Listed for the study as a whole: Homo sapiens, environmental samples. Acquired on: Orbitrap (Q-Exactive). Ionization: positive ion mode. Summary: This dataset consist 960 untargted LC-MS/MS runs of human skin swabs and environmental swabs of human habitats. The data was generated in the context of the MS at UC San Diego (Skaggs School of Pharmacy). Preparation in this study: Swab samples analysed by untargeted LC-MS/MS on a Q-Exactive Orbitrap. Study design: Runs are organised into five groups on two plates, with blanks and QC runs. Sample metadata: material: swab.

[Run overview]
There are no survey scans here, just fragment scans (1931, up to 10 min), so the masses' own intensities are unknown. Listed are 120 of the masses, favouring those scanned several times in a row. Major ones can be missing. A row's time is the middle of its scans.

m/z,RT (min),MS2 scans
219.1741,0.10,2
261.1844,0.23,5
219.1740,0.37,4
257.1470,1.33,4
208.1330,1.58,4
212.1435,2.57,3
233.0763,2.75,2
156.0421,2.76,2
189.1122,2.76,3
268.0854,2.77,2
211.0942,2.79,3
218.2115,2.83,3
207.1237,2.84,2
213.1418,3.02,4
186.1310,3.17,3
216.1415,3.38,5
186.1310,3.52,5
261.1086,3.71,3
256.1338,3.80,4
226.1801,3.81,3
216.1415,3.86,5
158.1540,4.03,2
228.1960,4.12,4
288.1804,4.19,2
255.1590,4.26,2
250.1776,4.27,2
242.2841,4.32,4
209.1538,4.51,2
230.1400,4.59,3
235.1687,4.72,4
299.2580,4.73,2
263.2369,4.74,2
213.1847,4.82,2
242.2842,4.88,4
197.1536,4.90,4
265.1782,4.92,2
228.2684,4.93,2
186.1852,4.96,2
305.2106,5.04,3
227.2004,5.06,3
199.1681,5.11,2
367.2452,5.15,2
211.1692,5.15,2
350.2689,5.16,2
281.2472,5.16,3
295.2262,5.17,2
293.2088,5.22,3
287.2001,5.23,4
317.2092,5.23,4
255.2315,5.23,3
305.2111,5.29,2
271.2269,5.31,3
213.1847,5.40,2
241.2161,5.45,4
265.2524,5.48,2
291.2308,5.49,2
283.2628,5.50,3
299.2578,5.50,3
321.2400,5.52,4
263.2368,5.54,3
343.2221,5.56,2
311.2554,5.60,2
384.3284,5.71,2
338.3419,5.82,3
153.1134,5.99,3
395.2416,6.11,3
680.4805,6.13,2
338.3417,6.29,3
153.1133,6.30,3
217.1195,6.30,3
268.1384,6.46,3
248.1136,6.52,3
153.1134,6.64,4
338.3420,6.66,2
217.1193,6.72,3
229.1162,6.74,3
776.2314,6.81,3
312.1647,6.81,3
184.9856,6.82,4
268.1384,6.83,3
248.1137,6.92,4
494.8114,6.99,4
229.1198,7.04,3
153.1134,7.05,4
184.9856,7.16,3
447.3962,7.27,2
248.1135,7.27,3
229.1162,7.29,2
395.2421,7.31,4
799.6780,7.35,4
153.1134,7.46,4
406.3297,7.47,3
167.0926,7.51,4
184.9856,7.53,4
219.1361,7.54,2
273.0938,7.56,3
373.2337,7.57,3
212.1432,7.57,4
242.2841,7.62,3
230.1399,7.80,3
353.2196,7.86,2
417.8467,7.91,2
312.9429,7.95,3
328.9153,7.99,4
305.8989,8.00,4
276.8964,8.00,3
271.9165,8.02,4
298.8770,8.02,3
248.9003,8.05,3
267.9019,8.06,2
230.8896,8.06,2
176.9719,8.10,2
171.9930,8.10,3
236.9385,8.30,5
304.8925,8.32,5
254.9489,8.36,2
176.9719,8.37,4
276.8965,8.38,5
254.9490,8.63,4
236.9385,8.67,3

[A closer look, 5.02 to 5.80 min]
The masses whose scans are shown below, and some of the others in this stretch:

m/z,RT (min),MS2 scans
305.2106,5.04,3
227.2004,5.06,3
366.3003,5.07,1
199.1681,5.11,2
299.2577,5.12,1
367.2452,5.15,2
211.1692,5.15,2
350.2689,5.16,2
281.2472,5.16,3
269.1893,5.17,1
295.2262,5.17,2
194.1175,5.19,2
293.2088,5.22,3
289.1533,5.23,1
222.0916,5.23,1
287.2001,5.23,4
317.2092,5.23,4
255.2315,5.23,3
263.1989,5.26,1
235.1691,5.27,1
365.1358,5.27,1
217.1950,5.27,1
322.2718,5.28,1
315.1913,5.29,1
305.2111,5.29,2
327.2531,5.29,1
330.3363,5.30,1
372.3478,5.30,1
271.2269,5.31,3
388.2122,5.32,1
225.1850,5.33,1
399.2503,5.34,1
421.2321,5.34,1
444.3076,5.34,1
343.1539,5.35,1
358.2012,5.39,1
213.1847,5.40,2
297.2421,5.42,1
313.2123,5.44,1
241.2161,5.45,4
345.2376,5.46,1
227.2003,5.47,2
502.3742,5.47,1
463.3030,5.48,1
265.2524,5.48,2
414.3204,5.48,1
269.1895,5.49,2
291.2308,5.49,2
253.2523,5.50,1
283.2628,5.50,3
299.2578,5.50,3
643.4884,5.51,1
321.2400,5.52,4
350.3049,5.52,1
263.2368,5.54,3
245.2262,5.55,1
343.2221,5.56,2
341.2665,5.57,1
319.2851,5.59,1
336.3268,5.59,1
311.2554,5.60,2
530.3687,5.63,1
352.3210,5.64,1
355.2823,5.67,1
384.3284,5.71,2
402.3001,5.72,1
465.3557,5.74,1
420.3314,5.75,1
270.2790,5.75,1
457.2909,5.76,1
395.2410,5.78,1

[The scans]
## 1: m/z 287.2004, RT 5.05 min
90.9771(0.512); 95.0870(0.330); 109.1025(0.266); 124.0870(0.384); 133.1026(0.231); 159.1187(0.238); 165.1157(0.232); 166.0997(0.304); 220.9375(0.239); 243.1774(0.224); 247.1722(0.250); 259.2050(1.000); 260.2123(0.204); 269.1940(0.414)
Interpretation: By mass alone: 124.0870 C6H10N3+. No formula scored well. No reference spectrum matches.

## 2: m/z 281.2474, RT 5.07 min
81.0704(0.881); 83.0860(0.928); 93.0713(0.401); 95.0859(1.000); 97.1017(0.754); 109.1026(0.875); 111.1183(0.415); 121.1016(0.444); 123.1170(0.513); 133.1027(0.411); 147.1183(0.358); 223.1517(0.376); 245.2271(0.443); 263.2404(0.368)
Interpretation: Composition C18H33O2+; not identified further. A better scan would help confirm this.
Assigned peaks:
  81.0704 C6H9+
  83.0860 C6H11+ loss of C12H22O2
  95.0859 C7H11+ loss of C11H22O2
  97.1017 C7H13+ loss of C11H20O2
  121.1016 C9H13+ loss of C9H20O2
  123.1170 C9H15+ loss of C9H18O2
  147.1183 C11H15+
  245.2271 C18H29+ loss of 2 H2O

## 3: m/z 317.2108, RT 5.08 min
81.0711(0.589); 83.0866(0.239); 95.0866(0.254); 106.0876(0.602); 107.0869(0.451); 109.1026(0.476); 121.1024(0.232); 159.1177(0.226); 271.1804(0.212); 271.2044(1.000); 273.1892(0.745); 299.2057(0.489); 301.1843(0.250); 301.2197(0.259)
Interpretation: By mass alone: 159.1177 C12H15+. No formula scored well. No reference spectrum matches.

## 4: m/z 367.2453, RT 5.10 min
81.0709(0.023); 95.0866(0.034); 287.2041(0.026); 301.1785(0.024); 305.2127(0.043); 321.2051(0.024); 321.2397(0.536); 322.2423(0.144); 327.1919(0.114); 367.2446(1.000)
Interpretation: Best ion formula, uncertain: C19H36NaO5+.

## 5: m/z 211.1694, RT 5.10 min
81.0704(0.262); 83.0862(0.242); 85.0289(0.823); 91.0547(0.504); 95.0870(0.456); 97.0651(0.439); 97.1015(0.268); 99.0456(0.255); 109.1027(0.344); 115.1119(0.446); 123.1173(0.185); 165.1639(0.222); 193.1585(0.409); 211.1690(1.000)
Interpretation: Likely formula C13H22O2 ([M+H]+, ion C13H23O2+).
Assigned peaks:
  81.0704 C6H9+ loss of C7H14O2
  83.0862 C6H11+ loss of C7H12O2
  85.0289 C4H5O2+ loss of C9H18
  91.0547 C7H7+
  97.0651 C6H9O+ loss of C7H14O
  97.1015 C7H13+ loss of C6H10O2
  115.1119 C7H15O+ loss of C6H8O
  123.1173 C9H15+ loss of C4H8O2
  165.1639 C12H21+ loss of CH2O2
  193.1585 C13H21O+ loss of H2O
  211.1690 precursor

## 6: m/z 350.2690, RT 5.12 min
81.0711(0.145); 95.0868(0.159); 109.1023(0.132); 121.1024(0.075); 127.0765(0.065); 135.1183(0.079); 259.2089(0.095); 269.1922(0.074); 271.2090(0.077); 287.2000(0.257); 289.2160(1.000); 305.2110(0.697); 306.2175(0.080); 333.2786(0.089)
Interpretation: Best ion formula, uncertain: C21H36NO3+.
Assigned peaks:
  81.0711 C6H9+
  109.1023 C8H13+
  121.1024 C9H13+
  127.0765 C7H11O2+
  289.2160 C19H29O2+ loss of C2H7NO
  305.2110 C19H29O3+ loss of C2H7N

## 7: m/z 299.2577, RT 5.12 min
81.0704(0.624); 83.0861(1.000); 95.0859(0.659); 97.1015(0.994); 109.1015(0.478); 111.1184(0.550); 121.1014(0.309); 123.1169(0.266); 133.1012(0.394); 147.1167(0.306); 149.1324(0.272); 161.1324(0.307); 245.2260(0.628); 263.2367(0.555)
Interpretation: Likely formula C18H34O3 ([M+H]+, ion C18H35O3+).
Candidates for C18H34O3 [M+H]+, with the chance of each:
  31% FA 18:1+1O, CCCCCCCCC1OC1CCCCCCCC(=O)O
  5% 10-Oxooctadecanoic acid, CCCCCCCCC(=O)CCCCCCCCC(=O)O
  4% 12-Oxooctadecanoic acid, CCCCCCC(=O)CCCCCCCCCCC(=O)O
  60% something else
Assigned peaks:
  81.0704 C6H9+
  83.0861 C6H11+
  95.0859 C7H11+
  97.1015 C7H13+
  109.1015 C8H13+ loss of C10H22O3
  121.1014 C9H13+
  123.1169 C9H15+ loss of C9H20O3
  133.1012 C10H13+
  147.1167 C11H15+
  149.1324 C11H17+
  161.1324 C12H17+

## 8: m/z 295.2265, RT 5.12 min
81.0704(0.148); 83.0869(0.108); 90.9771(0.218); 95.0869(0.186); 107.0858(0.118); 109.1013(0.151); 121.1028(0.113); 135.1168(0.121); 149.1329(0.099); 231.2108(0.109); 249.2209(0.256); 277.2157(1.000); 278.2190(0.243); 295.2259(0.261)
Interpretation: Composition C18H31O3+; not identified further. A better scan would help confirm this.

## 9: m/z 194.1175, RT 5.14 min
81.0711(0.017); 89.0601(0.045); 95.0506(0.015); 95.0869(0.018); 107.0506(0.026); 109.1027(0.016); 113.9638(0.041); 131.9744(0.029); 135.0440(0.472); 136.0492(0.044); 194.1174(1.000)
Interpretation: Composition C11H16NO2+; not identified further. A better scan would help confirm this.
Assigned peaks:
  135.0440 C8H7O2+ loss of C3H9N
  194.1174 precursor

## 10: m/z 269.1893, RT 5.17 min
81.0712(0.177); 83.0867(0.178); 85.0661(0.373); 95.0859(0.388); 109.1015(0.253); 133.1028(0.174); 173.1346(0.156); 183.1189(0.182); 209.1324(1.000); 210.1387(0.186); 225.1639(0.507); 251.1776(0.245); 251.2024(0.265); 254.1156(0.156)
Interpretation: Formula candidates: C19H25O+ 0.57. Assuming C19H25O+: assigned product ions: 225.1639 C17H21+, 209.1324 C16H17+, 109.1015 C8H13+, 95.0859 C7H11+, 83.0867 C6H11+. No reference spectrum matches.

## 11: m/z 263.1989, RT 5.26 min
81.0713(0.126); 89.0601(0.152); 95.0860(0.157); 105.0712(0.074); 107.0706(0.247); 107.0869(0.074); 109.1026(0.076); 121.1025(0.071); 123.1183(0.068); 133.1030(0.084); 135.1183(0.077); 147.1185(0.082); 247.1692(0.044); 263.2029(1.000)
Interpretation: By mass alone: 95.0860 C7H11+, 89.0601 C4H9O2+. Commonly read as 89.0601 (polyethylene glycol unit), though other structures fit. No formula scored well. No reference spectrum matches.

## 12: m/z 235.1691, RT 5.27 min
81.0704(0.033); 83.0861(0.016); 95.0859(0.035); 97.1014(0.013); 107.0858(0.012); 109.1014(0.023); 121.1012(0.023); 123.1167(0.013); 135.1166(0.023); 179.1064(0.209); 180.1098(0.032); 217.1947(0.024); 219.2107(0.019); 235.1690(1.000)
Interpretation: Likely formula C15H22O2 ([M+H]+, ion C15H23O2+).
Assigned peaks:
  81.0704 C6H9+ loss of C9H14O2
  83.0861 C6H11+ loss of C9H12O2
  95.0859 C7H11+ loss of C8H12O2
  97.1014 C7H13+ loss of C8H10O2
  107.0858 C8H11+ loss of C7H12O2
  109.1014 C8H13+ loss of C7H10O2
  121.1012 C9H13+ loss of C6H10O2
  123.1167 C9H15+ loss of C6H8O2
  135.1166 C10H15+ loss of C5H8O2
  179.1064 C11H15O2+ loss of C4H8
  235.1690 precursor

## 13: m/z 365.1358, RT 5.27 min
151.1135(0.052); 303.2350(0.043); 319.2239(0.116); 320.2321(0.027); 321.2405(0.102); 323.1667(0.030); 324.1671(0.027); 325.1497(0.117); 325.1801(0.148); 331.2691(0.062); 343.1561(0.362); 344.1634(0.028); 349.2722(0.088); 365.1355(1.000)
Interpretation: Composition C20H22NaO5+; not identified further. A better scan would help confirm this.

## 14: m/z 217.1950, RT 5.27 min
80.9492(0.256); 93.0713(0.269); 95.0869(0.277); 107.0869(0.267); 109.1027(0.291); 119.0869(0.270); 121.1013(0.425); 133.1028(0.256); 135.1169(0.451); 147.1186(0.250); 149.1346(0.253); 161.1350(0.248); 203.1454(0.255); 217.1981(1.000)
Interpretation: The ion at 109.1027 would be the monomer if this is a proton-bound dimer. By mass alone: 135.1169 C10H15+, 121.1013 C9H13+. No formula scored well. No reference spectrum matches.

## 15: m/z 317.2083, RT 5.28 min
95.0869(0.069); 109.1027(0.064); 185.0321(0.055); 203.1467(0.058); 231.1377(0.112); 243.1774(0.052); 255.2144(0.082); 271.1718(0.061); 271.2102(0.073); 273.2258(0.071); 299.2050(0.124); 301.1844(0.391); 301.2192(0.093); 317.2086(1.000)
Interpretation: Best ion formula, uncertain: C18H30NaO3+. A better scan would help confirm this.

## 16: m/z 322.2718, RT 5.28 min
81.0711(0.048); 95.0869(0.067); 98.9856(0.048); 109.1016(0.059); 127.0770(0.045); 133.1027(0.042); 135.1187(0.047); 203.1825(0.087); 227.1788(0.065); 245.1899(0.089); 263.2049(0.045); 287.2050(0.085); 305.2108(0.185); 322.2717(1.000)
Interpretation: Composition C18H37NNaO2+; not identified further. Another ion of the same compound would help confirm this.

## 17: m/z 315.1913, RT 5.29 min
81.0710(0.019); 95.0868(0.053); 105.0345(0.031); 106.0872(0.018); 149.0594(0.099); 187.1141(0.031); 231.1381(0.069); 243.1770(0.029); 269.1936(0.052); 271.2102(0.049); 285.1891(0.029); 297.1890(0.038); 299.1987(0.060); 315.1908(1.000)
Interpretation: By mass alone: 106.0872 C4H12NO2+. No formula scored well. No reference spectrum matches.

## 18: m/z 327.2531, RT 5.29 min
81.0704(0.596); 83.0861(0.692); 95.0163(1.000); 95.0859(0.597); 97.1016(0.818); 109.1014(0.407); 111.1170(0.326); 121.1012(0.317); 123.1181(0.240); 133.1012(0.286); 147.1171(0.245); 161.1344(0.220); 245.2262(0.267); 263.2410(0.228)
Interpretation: Best ion formula, uncertain: C19H35O4+.
Assigned peaks:
  81.0704 C6H9+
  83.0861 C6H11+
  95.0859 C7H11+
  97.1016 C7H13+
  109.1014 C8H13+
  111.1170 C8H15+
  121.1012 C9H13+
  123.1181 C9H15+
  133.1012 C10H13+
  147.1171 C11H15+
  245.2262 C18H29+

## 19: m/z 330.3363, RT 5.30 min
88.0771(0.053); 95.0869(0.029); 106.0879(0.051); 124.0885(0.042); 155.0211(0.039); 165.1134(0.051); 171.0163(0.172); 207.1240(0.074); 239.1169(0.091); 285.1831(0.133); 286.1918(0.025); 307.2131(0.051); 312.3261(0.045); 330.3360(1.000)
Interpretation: Best ion formula, uncertain: C20H44NO2+.

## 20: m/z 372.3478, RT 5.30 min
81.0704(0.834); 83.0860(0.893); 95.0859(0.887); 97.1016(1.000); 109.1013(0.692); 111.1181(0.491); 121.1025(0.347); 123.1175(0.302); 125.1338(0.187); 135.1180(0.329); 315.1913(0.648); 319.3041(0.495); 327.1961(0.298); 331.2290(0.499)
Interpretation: Best ion formula, uncertain: C22H46NO3+.
Assigned peaks:
  81.0704 C6H9+
  83.0860 C6H11+
  95.0859 C7H11+
  97.1016 C7H13+
  109.1013 C8H13+
  111.1181 C8H15+
  121.1025 C9H13+
  123.1175 C9H15+
  125.1338 C9H17+
  135.1180 C10H15+

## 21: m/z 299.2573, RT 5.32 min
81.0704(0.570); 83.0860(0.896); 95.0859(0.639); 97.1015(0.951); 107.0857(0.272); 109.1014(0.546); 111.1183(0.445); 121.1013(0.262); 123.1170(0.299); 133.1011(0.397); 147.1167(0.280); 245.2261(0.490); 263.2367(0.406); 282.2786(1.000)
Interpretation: Likely formula C18H34O3 ([M+H]+, ion C18H35O3+).
Candidates for C18H34O3 [M+H]+, with the chance of each:
  30% FA 18:1+1O, CCCCCCCCC1OC1CCCCCCCC(=O)O
  5% 10-Oxooctadecanoic acid, CCCCCCCCC(=O)CCCCCCCCC(=O)O
  4% 12-Oxooctadecanoic acid, CCCCCCC(=O)CCCCCCCCCCC(=O)O
  61% something else
Assigned peaks:
  81.0704 C6H9+
  83.0860 C6H11+
  95.0859 C7H11+
  97.1015 C7H13+
  107.0857 C8H11+
  109.1014 C8H13+ loss of C10H22O3
  121.1013 C9H13+
  123.1170 C9H15+ loss of C9H20O3
  133.1011 C10H13+
  147.1167 C11H15+

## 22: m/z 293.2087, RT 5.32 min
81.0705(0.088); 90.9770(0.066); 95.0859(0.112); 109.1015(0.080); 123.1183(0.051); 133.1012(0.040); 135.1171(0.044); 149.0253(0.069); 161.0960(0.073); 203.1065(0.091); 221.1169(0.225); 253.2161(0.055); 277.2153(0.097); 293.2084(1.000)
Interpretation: Composition C16H30NaO3+; not identified further. Another ion of the same compound would help confirm this.

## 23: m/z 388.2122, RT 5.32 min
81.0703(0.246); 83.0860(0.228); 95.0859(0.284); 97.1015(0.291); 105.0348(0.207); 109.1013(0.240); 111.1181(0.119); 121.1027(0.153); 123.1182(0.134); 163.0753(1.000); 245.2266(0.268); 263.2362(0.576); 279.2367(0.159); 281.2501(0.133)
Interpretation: Composition C22H30NO5+; not identified further. A better scan would help confirm this.
Assigned peaks:
  81.0703 C6H9+
  83.0860 C6H11+
  95.0859 C7H11+
  97.1015 C7H13+
  105.0348 C7H5O+
  109.1013 C8H13+
  111.1181 C8H15+
  123.1182 C9H15+
  163.0753 C10H11O2+

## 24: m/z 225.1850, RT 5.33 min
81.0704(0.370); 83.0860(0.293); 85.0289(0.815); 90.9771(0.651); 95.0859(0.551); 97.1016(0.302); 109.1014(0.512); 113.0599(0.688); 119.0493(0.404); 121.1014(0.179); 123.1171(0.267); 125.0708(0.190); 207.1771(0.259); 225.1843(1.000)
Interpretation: Best ion formula, uncertain: C14H25O2+.
Assigned peaks:
  81.0704 C6H9+ loss of C8H16O2
  83.0860 C6H11+ loss of C8H14O2
  85.0289 C4H5O2+ loss of C10H20
  95.0859 C7H11+ loss of C7H14O2
  97.1016 C7H13+ loss of C7H12O2
  109.1014 C8H13+ loss of C6H12O2
  113.0599 C6H9O2+ loss of C8H16
  121.1014 C9H13+ loss of C5H12O2
  123.1171 C9H15+ loss of C5H10O2
  225.1843 precursor

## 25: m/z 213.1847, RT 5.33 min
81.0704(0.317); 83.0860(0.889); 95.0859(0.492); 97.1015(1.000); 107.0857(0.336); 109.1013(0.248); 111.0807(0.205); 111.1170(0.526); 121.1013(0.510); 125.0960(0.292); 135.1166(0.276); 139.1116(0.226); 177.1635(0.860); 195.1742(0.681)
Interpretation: Tentatively delta-Tridecalactone, CCCCCCCCC1CCCC(=O)O1 or a related isomer (C13H24O2, [M+H]+). Likely class: Lactones.
Assigned peaks:
  81.0704 C6H9+ loss of C7H16O2
  83.0860 C6H11+ loss of C7H14O2
  95.0859 C7H11+ loss of C6H14O2
  97.1015 C7H13+ loss of C6H12O2
  107.0857 C8H11+
  109.1013 C8H13+ loss of C5H12O2
  111.0807 C7H11O+ loss of C6H14O
  111.1170 C8H15+ loss of C5H10O2
  125.0960 C8H13O+ loss of C5H12O
  135.1166 C10H15+
  139.1116 C9H15O+ loss of C4H10O
  177.1635 C13H21+ loss of 2 H2O
  195.1742 C13H23O+ loss of H2O

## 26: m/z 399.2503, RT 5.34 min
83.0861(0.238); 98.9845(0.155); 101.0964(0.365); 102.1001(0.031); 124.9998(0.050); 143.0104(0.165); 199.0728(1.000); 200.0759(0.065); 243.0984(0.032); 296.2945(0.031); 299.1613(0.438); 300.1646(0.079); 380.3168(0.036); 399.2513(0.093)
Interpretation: Likely Tri(butoxyethyl)phosphate, CCCCOCCOP(=O)(OCCOCCCC)OCCOCCCC (C18H39O7P, [M+H]+). Likely class: Organic phosphoric acids and derivatives.
Candidates for C18H39O7P [M+H]+, with the chance of each:
  89% Tri(butoxyethyl)phosphate, CCCCOCCOP(=O)(OCCOCCCC)OCCOCCCC
  11% something else
Assigned peaks:
  83.0861 C6H11+
  98.9845 H4O4P+
  101.0964 C6H13O+ (*CCOCCCC)
  124.9998 C2H6O4P+
  143.0104 C2H8O5P+
  199.0728 C6H16O5P+
  399.2513 precursor

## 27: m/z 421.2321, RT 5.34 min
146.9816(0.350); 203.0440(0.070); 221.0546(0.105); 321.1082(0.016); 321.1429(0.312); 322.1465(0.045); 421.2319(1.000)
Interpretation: Elutes with scan 26, and the two masses fit one molecule, C18H39O7P, as [M+H]+ there and [M+Na]+ here. So this ion is probably C18H39NaO7P+.

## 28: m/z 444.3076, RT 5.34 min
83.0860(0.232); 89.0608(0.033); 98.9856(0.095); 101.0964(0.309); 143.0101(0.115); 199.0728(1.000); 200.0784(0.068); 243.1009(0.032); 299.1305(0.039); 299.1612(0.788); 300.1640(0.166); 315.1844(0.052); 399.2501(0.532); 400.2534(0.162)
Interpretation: Likely formula C20H43O7P ([M+NH4]+, ion C20H47NO7P+).
Candidates for C20H43O7P [M+NH4]+, with the chance of each:
  10% CCCCCCOCCOP(=O)(OCCOCCCC)OCCOCCCC (in silico)
  90% something else
Assigned peaks:
  83.0860 C6H11+
  101.0964 C6H13O+
  143.0101 C2H8O5P+
  199.0728 C6H16O5P+

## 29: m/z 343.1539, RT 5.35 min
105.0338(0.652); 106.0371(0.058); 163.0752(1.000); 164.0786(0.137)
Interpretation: Tentatively Di(propylene glycol) dibenzoate, CC(COCC(C)OC(=O)c1ccccc1)OC(=O)c1ccccc1 (C20H22O5, [M+H]+). Likely class: Benzene and substituted derivatives.
Candidates for C20H22O5 [M+H]+, with the chance of each:
  61% Di(propylene glycol) dibenzoate, CC(COCC(C)OC(=O)c1ccccc1)OC(=O)c1ccccc1
  11% 2-(2-benzoyloxypropoxy)propyl benzoate, CC(COC(=O)c1ccccc1)OCC(C)OC(=O)c1ccccc1
  10% 3-(3-benzoyloxypropoxy)propyl benzoate, O=C(OCCCOCCCOC(=O)c1ccccc1)c1ccccc1
  9% 2-(1-benzoyloxypropan-2-yloxy)propyl benzoate, CC(COC(=O)c1ccccc1)OC(C)COC(=O)c1ccccc1
  9% something else
Assigned peaks:
  105.0338 C7H5O+
  163.0752 C10H11O2+ loss of C10H12O3

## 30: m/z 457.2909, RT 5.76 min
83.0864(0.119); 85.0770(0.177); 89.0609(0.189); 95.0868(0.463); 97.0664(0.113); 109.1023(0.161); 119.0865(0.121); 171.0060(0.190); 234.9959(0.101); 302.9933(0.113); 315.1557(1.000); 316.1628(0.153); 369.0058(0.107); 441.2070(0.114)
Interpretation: By mass alone: 119.0865 C9H11+, 83.0864 C6H11+. No formula scored well. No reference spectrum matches.

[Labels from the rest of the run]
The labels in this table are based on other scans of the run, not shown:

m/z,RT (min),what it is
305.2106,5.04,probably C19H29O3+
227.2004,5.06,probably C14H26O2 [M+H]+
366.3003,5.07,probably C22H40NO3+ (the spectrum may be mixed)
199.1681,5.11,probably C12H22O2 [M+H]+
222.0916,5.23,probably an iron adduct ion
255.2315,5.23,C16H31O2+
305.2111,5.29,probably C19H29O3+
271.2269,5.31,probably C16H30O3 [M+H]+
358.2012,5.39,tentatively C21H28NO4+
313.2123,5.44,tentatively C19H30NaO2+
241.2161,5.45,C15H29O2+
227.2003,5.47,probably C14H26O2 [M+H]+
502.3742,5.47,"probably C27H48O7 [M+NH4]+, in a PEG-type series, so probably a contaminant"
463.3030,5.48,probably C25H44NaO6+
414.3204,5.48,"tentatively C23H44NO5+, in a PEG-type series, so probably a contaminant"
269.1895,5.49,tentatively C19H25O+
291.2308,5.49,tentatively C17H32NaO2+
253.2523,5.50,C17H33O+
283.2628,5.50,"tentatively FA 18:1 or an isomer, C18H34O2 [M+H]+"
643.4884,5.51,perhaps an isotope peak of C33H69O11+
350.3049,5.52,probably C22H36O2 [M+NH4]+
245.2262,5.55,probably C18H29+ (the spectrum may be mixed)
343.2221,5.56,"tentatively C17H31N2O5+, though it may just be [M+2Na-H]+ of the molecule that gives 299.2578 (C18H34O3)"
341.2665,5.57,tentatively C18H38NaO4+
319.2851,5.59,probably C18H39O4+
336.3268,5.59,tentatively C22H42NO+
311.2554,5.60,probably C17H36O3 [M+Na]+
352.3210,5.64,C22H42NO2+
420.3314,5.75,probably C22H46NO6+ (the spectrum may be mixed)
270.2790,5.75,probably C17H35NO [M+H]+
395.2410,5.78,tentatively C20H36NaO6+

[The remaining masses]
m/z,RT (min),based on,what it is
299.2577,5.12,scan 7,probably C18H34O3 [M+H]+
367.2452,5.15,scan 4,tentatively C19H36NaO5+
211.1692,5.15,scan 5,probably C13H22O2 [M+H]+
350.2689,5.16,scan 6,tentatively C21H36NO3+
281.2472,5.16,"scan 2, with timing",probably [M+H-H2O]+ of the molecule that gives 299.2577 (C18H34O3)
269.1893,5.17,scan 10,unassigned
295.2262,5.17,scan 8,probably C18H31O3+
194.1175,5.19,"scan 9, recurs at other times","probably C11H16NO2+ (perhaps background, or a peak's tail)"
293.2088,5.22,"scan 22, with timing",probably [M+Na]+ of the molecule that gives 271.2269 (C16H30O3)
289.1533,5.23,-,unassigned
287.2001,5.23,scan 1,unassigned
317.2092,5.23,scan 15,tentatively C18H30NaO3+
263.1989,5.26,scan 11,unassigned
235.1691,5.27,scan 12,probably C15H22O2 [M+H]+
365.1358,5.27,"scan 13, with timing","probably [M+Na]+ of the molecule that gives 343.1539 (tentatively Di(propylene glycol) dibenzoate), usually a lab contaminant"
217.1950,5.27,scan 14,unassigned
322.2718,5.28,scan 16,probably C18H37NNaO2+
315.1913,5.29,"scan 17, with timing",probably [M+2Na-H]+ of the molecule that gives 271.2269 (C16H30O3)
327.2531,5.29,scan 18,tentatively C19H35O4+
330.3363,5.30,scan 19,tentatively C20H44NO2+
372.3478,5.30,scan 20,tentatively C22H46NO3+
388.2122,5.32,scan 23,probably C22H30NO5+
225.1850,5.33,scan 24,tentatively C14H25O2+
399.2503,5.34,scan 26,"likely Tri(butoxyethyl)phosphate, C18H39O7P [M+H]+, usually a lab contaminant"
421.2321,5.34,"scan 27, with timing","probably [M+Na]+ of the molecule that gives 399.2503 (likely Tri(butoxyethyl)phosphate), usually a lab contaminant"
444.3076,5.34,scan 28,probably C20H43O7P [M+NH4]+
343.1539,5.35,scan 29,"tentatively Di(propylene glycol) dibenzoate, C20H22O5 [M+H]+, usually a lab contaminant"
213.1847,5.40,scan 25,"tentatively delta-Tridecalactone or an isomer, C13H24O2 [M+H]+"
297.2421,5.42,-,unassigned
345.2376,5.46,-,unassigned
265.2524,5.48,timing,probably [M+H-H2O]+ of the molecule that gives 283.2628 (tentatively FA 18:1 or an isomer)
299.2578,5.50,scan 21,probably C18H34O3 [M+H]+
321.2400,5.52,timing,probably [M+Na]+ of the molecule that gives 299.2578 (C18H34O3)
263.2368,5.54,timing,probably [M+H-2H2O]+ of the molecule that gives 299.2578 (C18H34O3)
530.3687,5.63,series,"likely a PEG-type polymer or detergent, in a series with steps of C2H4O"
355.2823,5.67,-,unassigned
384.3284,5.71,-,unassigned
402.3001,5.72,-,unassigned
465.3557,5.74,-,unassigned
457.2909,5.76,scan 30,unassigned

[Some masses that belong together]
- At 5.12 min, 2 masses probably come from one molecule, C18H34O3: 299.2577 [M+H]+ and 281.2472 [M+H-H2O]+.
- At 5.31 min, 3 masses probably come from one molecule, C16H30O3: 271.2269 [M+H]+, 293.2088 [M+Na]+ and 315.1913 [M+2Na-H]+.
- At 5.34 min, 2 masses probably come from one molecule, likely Tri(butoxyethyl)phosphate (C18H39O7P), usually a lab contaminant: 399.2503 [M+H]+ and 421.2321 [M+Na]+.
- At 5.35 min, 2 masses probably come from one molecule, tentatively Di(propylene glycol) dibenzoate (C20H22O5), usually a lab contaminant: 343.1539 [M+H]+ and 365.1358 [M+Na]+.
- At 5.50 min, 2 masses probably come from one molecule, tentatively FA 18:1 or an isomer (C18H34O2): 283.2628 [M+H]+ and 265.2524 [M+H-H2O]+.
- At 5.50 min, 3 masses probably come from one molecule, C18H34O3: 299.2578 [M+H]+, 321.2400 [M+Na]+ and 263.2368 [M+H-2H2O]+.